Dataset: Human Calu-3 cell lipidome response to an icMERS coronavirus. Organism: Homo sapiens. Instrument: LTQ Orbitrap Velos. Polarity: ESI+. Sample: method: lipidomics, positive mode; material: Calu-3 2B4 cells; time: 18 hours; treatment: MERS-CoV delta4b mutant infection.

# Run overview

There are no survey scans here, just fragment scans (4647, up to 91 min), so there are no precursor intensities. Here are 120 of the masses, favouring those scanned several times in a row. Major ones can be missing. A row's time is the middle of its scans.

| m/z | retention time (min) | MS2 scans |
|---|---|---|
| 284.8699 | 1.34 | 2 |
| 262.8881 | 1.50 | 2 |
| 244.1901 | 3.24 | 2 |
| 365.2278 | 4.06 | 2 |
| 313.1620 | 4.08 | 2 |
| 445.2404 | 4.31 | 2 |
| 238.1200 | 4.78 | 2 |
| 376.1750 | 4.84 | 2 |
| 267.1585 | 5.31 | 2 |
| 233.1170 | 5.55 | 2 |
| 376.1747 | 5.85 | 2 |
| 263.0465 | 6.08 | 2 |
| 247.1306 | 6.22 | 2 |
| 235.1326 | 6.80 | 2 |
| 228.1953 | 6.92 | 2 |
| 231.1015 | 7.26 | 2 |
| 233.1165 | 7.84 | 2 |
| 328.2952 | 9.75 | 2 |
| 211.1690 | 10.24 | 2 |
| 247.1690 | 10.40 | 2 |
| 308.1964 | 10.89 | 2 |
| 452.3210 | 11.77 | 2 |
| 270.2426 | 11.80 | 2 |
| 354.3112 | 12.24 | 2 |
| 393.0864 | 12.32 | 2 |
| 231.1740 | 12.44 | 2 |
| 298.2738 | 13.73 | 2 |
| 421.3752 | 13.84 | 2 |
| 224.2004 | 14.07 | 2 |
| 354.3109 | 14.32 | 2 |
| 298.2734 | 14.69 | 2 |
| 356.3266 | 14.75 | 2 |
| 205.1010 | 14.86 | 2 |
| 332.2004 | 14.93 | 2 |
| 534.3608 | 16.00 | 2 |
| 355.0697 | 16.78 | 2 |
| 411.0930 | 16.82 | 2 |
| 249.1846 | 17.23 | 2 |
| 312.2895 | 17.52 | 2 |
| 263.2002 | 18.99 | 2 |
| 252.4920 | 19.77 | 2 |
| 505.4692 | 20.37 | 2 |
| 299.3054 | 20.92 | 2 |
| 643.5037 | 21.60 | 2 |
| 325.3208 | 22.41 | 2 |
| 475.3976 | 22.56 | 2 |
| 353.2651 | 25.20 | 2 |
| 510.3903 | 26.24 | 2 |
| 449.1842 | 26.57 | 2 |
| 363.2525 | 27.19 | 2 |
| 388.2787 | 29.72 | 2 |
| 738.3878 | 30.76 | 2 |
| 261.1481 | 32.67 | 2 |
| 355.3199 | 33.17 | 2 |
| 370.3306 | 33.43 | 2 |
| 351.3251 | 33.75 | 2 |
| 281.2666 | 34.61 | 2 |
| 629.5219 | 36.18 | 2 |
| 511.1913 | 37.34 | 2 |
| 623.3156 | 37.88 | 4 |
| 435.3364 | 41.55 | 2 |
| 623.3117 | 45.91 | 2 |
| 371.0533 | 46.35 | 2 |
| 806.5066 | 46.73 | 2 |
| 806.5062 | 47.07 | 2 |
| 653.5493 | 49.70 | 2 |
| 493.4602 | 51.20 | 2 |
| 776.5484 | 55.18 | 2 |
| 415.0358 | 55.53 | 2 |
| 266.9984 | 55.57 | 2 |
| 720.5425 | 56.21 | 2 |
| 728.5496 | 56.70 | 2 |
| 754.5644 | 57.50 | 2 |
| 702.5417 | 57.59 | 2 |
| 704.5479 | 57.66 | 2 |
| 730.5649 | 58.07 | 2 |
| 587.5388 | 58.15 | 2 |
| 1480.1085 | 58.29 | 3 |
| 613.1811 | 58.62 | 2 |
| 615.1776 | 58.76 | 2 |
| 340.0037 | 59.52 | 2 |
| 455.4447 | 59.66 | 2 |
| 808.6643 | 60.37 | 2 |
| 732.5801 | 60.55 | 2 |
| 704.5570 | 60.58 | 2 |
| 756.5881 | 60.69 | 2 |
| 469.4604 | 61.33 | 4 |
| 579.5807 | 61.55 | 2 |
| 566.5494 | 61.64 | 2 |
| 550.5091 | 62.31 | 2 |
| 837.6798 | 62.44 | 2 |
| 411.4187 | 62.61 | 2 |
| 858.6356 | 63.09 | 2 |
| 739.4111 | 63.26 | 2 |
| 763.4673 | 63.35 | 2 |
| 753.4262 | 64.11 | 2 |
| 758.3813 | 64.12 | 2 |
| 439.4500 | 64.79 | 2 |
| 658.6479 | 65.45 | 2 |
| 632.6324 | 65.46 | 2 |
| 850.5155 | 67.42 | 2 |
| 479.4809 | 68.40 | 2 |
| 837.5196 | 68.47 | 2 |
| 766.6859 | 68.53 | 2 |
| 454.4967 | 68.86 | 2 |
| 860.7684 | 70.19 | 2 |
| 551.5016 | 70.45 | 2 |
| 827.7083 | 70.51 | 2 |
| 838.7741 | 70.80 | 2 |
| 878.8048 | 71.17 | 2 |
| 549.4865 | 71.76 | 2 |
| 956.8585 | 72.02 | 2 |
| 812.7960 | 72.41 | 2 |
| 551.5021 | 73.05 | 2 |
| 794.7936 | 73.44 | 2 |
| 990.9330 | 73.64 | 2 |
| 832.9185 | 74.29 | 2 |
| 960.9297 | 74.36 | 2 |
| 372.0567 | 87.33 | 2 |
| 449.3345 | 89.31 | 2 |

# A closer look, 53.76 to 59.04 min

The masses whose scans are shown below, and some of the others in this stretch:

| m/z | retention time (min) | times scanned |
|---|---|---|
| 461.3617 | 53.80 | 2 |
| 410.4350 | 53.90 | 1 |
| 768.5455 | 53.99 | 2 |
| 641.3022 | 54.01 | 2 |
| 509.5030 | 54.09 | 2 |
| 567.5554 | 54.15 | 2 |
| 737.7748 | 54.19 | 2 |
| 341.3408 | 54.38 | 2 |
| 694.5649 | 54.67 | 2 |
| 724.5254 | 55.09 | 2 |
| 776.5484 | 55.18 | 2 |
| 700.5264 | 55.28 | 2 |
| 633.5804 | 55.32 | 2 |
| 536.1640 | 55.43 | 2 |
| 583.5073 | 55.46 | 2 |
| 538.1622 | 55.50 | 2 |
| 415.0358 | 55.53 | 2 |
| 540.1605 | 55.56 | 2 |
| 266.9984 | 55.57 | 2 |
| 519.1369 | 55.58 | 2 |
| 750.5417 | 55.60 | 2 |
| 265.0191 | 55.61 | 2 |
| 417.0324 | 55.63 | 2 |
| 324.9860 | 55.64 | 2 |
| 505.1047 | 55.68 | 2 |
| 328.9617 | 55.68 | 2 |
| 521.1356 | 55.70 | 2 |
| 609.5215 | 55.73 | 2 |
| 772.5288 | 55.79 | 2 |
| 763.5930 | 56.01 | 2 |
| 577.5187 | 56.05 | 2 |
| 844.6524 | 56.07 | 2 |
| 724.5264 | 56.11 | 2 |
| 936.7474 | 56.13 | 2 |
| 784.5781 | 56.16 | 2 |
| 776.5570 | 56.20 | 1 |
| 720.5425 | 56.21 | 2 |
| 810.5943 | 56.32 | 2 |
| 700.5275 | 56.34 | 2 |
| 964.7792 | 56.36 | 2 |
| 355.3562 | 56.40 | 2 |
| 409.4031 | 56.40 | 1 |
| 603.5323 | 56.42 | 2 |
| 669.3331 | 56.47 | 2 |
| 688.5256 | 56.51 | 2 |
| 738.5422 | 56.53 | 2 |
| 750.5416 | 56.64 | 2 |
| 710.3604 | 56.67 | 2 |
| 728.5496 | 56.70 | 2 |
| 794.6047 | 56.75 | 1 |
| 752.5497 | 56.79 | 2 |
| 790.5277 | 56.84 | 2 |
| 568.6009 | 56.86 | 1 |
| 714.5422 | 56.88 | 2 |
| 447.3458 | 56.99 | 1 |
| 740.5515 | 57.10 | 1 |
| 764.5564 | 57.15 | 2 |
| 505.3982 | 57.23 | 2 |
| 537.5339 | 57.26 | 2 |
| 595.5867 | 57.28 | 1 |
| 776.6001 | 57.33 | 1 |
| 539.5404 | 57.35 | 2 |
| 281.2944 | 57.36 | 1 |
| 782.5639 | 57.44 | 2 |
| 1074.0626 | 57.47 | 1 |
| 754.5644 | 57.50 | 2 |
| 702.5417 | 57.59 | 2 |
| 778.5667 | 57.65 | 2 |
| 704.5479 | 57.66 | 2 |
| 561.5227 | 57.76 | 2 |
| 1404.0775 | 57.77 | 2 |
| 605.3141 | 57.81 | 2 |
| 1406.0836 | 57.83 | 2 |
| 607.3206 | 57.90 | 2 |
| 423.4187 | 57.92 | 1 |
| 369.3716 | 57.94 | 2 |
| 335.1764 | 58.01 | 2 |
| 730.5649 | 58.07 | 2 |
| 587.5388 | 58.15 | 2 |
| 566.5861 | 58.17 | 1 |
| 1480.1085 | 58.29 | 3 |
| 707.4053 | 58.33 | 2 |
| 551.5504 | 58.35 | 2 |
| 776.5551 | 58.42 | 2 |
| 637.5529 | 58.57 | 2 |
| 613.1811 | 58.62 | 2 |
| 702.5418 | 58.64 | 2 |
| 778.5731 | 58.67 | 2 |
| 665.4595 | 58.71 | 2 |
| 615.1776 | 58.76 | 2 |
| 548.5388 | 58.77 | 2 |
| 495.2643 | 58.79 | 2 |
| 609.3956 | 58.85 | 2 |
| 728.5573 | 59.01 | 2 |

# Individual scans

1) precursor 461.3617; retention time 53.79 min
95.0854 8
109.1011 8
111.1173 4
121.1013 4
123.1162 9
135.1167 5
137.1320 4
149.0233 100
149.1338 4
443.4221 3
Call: Ion C29H49O4+, likely [M+H]+ of C29H48O4; structure open. Estimated probability 0.88. Class: Benzene and substituted derivatives.
Possible structures for C29H48O4 [M+H]+ (probability):
  1-O-decyl 2-O-undecyl benzene-1,2-dicarboxylate, CCCCCCCCCCCOC(=O)c1ccccc1C(=O)OCCCCCCCCCC (0.19)
  2-henicosoxycarbonylbenzoic acid, CCCCCCCCCCCCCCCCCCCCCOC(=O)c1ccccc1C(=O)O (0.07)
  1-O-decyl 2-O-(9-methyldecyl) benzene-1,2-dicarboxylate, CCCCCCCCCCOC(=O)c1ccccc1C(=O)OCCCCCCCCC(C)C (0.03)
  other (0.71)
Peak assignments:
  95.0854 = C7H11+
  109.1011 = C8H13+
  121.1013 = C9H13+
  123.1162 = C9H15+
  135.1167 = C10H15+
  137.1320 = C10H17+
  149.0233 = C8H5O3+

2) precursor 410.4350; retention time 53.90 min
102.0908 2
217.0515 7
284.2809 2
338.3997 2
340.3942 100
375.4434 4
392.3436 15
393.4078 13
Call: Ion formula probably C27H56NO+. Estimated probability 0.81.
Peak assignments:
  340.3942 = C23H50N+ (loss of C4H6O)
  393.4078 = C27H53O+ (loss of NH3)

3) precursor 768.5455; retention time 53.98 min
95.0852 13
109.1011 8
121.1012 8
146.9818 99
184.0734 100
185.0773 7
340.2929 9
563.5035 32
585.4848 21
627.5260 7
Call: Ion formula probably C43H77NO8P+. What was isolated is the M+2 isotope of that ion. Estimated probability 0.77.

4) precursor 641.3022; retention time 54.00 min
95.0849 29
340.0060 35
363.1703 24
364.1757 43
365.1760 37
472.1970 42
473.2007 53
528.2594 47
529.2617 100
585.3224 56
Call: Fragments with one fitting formula: 95.0849 C7H11+. No confident formula. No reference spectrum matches.

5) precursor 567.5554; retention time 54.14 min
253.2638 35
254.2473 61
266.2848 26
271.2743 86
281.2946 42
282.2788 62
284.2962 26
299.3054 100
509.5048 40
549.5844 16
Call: Reads as inorganic or metal-containing ion. This scan alone may not settle the call. Estimated probability 0.78.

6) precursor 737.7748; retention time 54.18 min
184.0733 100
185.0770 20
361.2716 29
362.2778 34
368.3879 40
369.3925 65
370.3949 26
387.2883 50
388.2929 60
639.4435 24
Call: Possibly a dimer of the ion at 369.3925. No confident formula. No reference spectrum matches.

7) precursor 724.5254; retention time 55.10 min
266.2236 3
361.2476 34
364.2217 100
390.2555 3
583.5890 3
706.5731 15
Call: The ion is C41H75NO7P+. This scan alone may not settle the call.

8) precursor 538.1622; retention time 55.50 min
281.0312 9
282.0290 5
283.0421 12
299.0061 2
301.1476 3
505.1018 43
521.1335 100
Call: No confident formula. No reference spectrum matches.

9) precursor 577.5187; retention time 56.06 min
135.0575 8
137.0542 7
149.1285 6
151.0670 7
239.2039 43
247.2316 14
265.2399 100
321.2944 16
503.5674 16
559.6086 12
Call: Ion formula probably C37H69O4+. Some main peaks are unassigned, so the spectrum may be mixed.

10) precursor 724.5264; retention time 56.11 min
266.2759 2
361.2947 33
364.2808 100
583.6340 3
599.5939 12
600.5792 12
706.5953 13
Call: Ion formula probably C41H75NO7P+. This scan alone may not settle the call.

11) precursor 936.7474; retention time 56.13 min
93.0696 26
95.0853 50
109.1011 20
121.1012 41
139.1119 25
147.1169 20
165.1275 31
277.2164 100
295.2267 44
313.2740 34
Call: Ion formula probably C55H102NO10+.
Peak assignments:
  93.0696 = C7H9+
  95.0853 = C7H11+
  109.1011 = C8H13+
  121.1012 = C9H13+
  139.1119 = C9H15O+
  147.1169 = C11H15+
  165.1275 = C11H17O+
  277.2164 = C18H29O2+
  295.2267 = C18H31O3+
  313.2740 = C19H37O3+

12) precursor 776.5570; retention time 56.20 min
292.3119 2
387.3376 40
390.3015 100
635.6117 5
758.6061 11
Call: Ion formula probably C45H79NO7P+. Estimated probability 0.89. Class: Glycerophospholipids. This scan alone may not settle the call.
Peak assignments:
  390.3015 = C24H40NO3+

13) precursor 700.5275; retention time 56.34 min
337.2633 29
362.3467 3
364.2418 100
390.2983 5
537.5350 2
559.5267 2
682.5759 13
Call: The ion is C39H75NO7P+. This scan alone may not settle the call.

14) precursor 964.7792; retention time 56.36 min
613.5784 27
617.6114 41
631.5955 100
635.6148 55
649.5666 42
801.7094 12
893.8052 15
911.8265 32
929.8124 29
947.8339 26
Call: Ion formula probably C57H106NO10+. This scan alone may not settle the call.

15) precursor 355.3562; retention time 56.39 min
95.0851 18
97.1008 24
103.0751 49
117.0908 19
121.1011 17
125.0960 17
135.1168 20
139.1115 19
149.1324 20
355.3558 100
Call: The ion is C23H47O2+. Estimated probability 0.99. Class: Fatty Acyls.
Peak assignments:
  95.0851 = C7H11+
  97.1008 = C7H13+
  103.0751 = C5H11O2+
  117.0908 = C6H13O2+
  121.1011 = C9H13+
  125.0960 = C8H13O+
  135.1168 = C10H15+
  139.1115 = C9H15O+
  149.1324 = C11H17+
  355.3558 = C23H47O2+ (precursor)

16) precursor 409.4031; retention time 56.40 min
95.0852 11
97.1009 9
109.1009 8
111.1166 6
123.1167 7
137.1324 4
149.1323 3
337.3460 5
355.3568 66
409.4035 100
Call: Level 4: C27H52O2 | [M+H]+.
Peak assignments:
  95.0852 = C7H11+
  97.1009 = C7H13+
  109.1009 = C8H13+
  111.1166 = C8H15+
  123.1167 = C9H15+
  137.1324 = C10H17+
  149.1323 = C11H17+
  337.3460 = C23H45O+ (loss of C4H8O)
  355.3568 = C23H47O2+ (loss of C4H6)
  409.4035 = C27H53O2+ (precursor)

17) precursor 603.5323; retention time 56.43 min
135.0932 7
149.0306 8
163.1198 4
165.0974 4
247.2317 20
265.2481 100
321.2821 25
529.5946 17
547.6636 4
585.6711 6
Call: Ion formula probably C39H71O4+. Some main peaks are unassigned, so the spectrum may be mixed.

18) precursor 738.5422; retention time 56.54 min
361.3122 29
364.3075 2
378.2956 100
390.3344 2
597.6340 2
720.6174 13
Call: The ion is C42H77NO7P+. This scan alone may not settle the call.

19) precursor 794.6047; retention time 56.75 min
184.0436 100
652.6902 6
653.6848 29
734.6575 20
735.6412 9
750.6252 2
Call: Ion formula probably C46H85NO7P+. Estimated probability 0.82. Class: Glycerophospholipids. This scan alone may not settle the call.

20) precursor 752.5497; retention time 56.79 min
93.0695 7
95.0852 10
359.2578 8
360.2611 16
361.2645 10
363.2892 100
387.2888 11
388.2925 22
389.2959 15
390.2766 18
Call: Fragments with one fitting formula: 95.0852 C7H11+, 93.0695 C7H9+. No confident formula. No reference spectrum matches.

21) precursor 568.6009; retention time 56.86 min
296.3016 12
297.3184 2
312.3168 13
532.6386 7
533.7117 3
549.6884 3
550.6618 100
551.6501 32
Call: Reads as inorganic or metal-containing ion. Estimated probability 0.65.

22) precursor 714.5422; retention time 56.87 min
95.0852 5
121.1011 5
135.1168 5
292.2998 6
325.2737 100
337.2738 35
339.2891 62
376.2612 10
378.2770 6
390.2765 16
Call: Ion C40H77NO7P+, likely [M+H]+ of C40H76NO7P; structure open. Estimated probability 0.99. Class: Glycerophospholipids.
Peak assignments:
  95.0852 = C7H11+
  121.1011 = C9H13+
  135.1168 = C10H15+
  292.2998 = C20H38N+
  325.2737 = C20H37O3+
  337.2738 = C21H37O3+
  339.2891 = C21H39O3+
  376.2612 = C19H39NO4P+
  378.2770 = C19H41NO4P+
  390.2765 = C20H41NO4P+

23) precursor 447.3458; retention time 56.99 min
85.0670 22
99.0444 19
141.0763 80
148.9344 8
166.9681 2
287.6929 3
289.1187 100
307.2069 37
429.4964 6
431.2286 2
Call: Ion formula probably C28H47O4+. This scan alone may not settle the call. Some main peaks are unassigned, so the spectrum may be mixed.

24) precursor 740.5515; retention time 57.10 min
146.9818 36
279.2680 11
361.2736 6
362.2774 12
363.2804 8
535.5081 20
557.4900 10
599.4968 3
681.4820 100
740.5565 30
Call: Ion C40H80NNaO7P+, likely [M+Na]+ of C40H80NO7P; structure open. Estimated probability 0.86.
Peak assignments:
  146.9818 = C2H5NaO4P+
  279.2680 = C19H35O+
  361.2736 = C23H37O3+
  535.5081 = C35H67O3+
  557.4900 = C35H66NaO3+
  681.4820 = C37H71NaO7P+ (loss of C3H9N)
  740.5565 = C40H80NNaO7P+ (precursor)

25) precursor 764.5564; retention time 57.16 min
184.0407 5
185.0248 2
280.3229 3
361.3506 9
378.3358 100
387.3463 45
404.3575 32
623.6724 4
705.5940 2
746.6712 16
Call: A weak lead: PC 36:4, C44H80NO8P, [M+H-H2O]+. This scan alone may not settle the call. Estimated probability 0.67.
Peak assignments:
  378.3358 = C24H44NO2+
  387.3463 = C23H47O4+

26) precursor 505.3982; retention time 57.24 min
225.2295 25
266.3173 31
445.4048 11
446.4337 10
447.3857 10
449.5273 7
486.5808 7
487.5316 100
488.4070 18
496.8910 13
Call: Ion formula probably C30H53N2O4+. This scan alone may not settle the call. Some main peaks are unassigned, so the spectrum may be mixed.

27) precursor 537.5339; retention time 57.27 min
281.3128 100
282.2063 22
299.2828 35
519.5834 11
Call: The ion is C34H69N2O2+. This scan alone may not settle the call. Some main peaks are unassigned, so the spectrum may be mixed.

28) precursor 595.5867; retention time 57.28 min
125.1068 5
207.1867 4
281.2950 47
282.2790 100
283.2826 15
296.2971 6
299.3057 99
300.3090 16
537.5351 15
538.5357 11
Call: Fragments with one fitting formula: 125.1068 C7H13N2+. Ranked ion formulas (unconfirmed): C36H75N4O2+, score 0.10. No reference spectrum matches.

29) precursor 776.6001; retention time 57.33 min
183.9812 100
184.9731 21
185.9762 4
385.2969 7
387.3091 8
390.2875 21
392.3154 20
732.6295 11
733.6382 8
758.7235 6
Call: Ion formula probably C46H82NO8+. This scan alone may not settle the call. Some main peaks are unassigned, so the spectrum may be mixed.

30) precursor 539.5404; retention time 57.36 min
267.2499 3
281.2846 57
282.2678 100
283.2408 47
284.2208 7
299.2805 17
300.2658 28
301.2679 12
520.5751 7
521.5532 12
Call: Ion formula probably C34H69N2O2+. What was isolated is the M+2 isotope of that ion.

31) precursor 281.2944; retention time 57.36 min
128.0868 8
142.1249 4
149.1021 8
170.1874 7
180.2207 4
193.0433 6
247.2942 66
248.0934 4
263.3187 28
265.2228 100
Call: Ion formula probably C18H37N2+. May be an in-source fragment. Some main peaks are unassigned, so the spectrum may be mixed.

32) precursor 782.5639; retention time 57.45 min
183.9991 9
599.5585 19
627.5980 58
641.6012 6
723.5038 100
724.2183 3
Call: Ion formula probably C42H82NNaO8P+. Some main peaks are unassigned, so the spectrum may be mixed.

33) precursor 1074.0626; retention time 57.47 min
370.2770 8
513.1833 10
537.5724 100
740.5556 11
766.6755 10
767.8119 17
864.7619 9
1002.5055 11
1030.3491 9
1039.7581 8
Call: Ion formula probably C68H137N4O4+. Another ion of the same compound would help confirm this. Some main peaks are unassigned, so the spectrum may be mixed.

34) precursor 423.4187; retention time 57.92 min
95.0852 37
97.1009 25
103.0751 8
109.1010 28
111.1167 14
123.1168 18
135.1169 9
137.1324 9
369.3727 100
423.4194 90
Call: Level 4: C28H54O2 | [M+H]+.
Peak assignments:
  95.0852 = C7H11+
  97.1009 = C7H13+
  103.0751 = C5H11O2+
  109.1010 = C8H13+
  111.1167 = C8H15+
  123.1168 = C9H15+
  135.1169 = C10H15+
  137.1324 = C10H17+
  369.3727 = C24H49O2+ (loss of C4H6)
  423.4194 = C28H55O2+ (precursor)

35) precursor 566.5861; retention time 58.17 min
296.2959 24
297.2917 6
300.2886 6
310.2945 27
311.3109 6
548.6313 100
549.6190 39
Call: Ion formula probably C37H76NO2+.

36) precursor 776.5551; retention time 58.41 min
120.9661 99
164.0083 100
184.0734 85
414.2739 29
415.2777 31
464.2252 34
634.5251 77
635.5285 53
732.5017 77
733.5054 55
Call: Ion formula probably C43H80NNaO7P+. Another ion of the same compound would help confirm this.

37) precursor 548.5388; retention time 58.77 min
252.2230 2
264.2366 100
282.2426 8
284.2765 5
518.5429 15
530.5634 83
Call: The ion is C36H70NO2+. This scan alone may not settle the call. Some main peaks are unassigned, so the spectrum may be mixed.

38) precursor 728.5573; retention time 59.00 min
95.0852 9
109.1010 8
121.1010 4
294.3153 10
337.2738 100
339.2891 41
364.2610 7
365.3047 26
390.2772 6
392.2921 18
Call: Ion C41H79NO7P+, likely [M+H]+ of C41H78NO7P; structure open. Estimated probability 0.99.
Peak assignments:
  95.0852 = C7H11+
  109.1010 = C8H13+
  121.1010 = C9H13+
  294.3153 = C20H40N+
  337.2738 = C21H37O3+
  339.2891 = C21H39O3+
  364.2610 = C18H39NO4P+
  365.3047 = C23H41O3+
  390.2772 = C20H41NO4P+
  392.2921 = C20H43NO4P+

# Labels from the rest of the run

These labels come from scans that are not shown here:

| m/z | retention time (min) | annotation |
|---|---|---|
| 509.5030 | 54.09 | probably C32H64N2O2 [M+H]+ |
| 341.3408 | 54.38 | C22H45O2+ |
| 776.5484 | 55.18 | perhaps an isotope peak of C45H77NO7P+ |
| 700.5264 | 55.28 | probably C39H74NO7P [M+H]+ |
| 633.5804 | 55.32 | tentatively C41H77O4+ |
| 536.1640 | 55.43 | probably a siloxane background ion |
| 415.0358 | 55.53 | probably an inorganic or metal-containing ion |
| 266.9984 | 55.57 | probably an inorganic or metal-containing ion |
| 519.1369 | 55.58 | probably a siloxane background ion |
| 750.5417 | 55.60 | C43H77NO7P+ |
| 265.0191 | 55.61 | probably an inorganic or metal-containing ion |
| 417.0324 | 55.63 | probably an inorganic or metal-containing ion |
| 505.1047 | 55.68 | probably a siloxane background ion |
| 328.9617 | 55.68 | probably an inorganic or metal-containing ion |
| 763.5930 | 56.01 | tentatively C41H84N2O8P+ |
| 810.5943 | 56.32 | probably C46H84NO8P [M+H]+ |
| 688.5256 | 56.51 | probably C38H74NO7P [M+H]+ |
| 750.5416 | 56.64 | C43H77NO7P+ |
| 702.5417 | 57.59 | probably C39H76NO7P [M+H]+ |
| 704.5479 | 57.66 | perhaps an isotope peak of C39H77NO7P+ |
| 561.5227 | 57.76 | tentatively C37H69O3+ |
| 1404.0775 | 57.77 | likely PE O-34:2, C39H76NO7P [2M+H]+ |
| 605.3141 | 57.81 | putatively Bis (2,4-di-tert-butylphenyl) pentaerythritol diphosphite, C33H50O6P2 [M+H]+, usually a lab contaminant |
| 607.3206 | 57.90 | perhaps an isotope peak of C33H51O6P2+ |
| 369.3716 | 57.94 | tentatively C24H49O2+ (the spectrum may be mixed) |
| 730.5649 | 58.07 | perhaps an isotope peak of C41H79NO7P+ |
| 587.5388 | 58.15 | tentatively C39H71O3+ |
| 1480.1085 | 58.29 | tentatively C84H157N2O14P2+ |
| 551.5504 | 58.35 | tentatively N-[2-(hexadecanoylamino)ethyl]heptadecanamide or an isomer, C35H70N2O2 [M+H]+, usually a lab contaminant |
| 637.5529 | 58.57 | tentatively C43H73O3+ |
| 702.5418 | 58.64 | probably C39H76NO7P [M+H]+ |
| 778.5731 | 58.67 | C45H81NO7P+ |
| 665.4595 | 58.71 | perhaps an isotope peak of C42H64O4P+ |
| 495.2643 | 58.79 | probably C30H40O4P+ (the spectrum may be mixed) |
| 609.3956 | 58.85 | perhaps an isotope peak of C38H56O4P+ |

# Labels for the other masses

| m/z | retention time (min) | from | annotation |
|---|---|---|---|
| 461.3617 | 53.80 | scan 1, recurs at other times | probably C29H48O4 [M+H]+ (perhaps background, or a peak's tail) |
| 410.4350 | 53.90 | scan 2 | tentatively C27H56NO+ |
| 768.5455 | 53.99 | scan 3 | perhaps an isotope peak of C43H77NO8P+ |
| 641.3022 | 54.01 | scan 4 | not assigned |
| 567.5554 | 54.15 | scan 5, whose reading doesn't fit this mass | not assigned |
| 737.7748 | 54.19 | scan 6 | not assigned |
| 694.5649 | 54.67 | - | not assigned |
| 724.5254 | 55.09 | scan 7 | probably C41H75NO7P+ |
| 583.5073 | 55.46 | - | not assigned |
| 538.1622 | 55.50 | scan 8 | not assigned |
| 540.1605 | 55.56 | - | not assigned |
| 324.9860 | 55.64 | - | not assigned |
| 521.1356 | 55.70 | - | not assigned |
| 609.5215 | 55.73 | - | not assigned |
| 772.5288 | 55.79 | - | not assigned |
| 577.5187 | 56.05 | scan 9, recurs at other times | tentatively C37H69O4+ (the spectrum may be mixed) (perhaps background, or a peak's tail) |
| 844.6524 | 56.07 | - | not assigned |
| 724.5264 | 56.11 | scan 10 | tentatively C41H75NO7P+ |
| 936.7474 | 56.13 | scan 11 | tentatively C55H102NO10+ |
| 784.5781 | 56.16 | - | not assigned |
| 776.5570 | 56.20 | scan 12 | tentatively C45H79NO7P+ |
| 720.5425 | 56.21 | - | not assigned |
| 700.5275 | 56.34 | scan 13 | probably C39H75NO7P+ |
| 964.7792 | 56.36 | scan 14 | tentatively C57H106NO10+ |
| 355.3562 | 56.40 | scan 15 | C23H47O2+ |
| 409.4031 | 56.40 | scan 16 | probably C27H52O2 [M+H]+ |
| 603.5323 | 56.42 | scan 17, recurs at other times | tentatively C39H71O4+ (the spectrum may be mixed) (perhaps background, or a peak's tail) |
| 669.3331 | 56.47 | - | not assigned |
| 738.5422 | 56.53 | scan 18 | probably C42H77NO7P+ |
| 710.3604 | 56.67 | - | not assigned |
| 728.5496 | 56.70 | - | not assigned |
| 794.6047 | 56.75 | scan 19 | tentatively C46H85NO7P+ |
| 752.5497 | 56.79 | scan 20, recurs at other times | not assigned (perhaps background, or a peak's tail) |
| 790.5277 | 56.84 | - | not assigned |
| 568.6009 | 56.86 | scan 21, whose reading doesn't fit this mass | not assigned |
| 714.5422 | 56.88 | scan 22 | probably C40H76NO7P [M+H]+ |
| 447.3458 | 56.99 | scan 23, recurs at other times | tentatively C28H47O4+ (the spectrum may be mixed) (perhaps background, or a peak's tail) |
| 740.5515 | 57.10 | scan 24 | probably C40H80NO7P [M+Na]+ |
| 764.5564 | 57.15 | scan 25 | tentatively PC 36:4, C44H80NO8P [M+H-H2O]+ |
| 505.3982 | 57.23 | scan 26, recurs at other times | tentatively C30H53N2O4+ (the spectrum may be mixed) (perhaps background, or a peak's tail) |
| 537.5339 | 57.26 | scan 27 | probably C34H69N2O2+ (the spectrum may be mixed) |
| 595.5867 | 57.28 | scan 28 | not assigned |
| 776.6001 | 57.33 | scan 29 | tentatively C46H82NO8+ (the spectrum may be mixed) |
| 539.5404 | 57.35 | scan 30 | perhaps an isotope peak of C34H69N2O2+ |
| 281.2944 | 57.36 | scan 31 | tentatively C18H37N2+ (the spectrum may be mixed) |
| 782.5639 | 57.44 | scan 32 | tentatively C42H82NNaO8P+ (the spectrum may be mixed) |
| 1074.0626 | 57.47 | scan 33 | tentatively C68H137N4O4+ (the spectrum may be mixed) |
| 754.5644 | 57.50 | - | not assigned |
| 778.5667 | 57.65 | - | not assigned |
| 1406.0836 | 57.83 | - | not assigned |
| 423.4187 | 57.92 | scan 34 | probably C28H54O2 [M+H]+ |
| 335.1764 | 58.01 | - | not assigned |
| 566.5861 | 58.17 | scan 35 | tentatively C37H76NO2+ |
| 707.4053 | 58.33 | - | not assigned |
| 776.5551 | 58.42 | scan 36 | tentatively C43H80NNaO7P+ |
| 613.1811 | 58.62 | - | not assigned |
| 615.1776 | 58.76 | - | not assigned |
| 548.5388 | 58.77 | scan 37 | probably C36H70NO2+ (the spectrum may be mixed) |
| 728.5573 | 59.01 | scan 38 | probably C41H78NO7P [M+H]+ |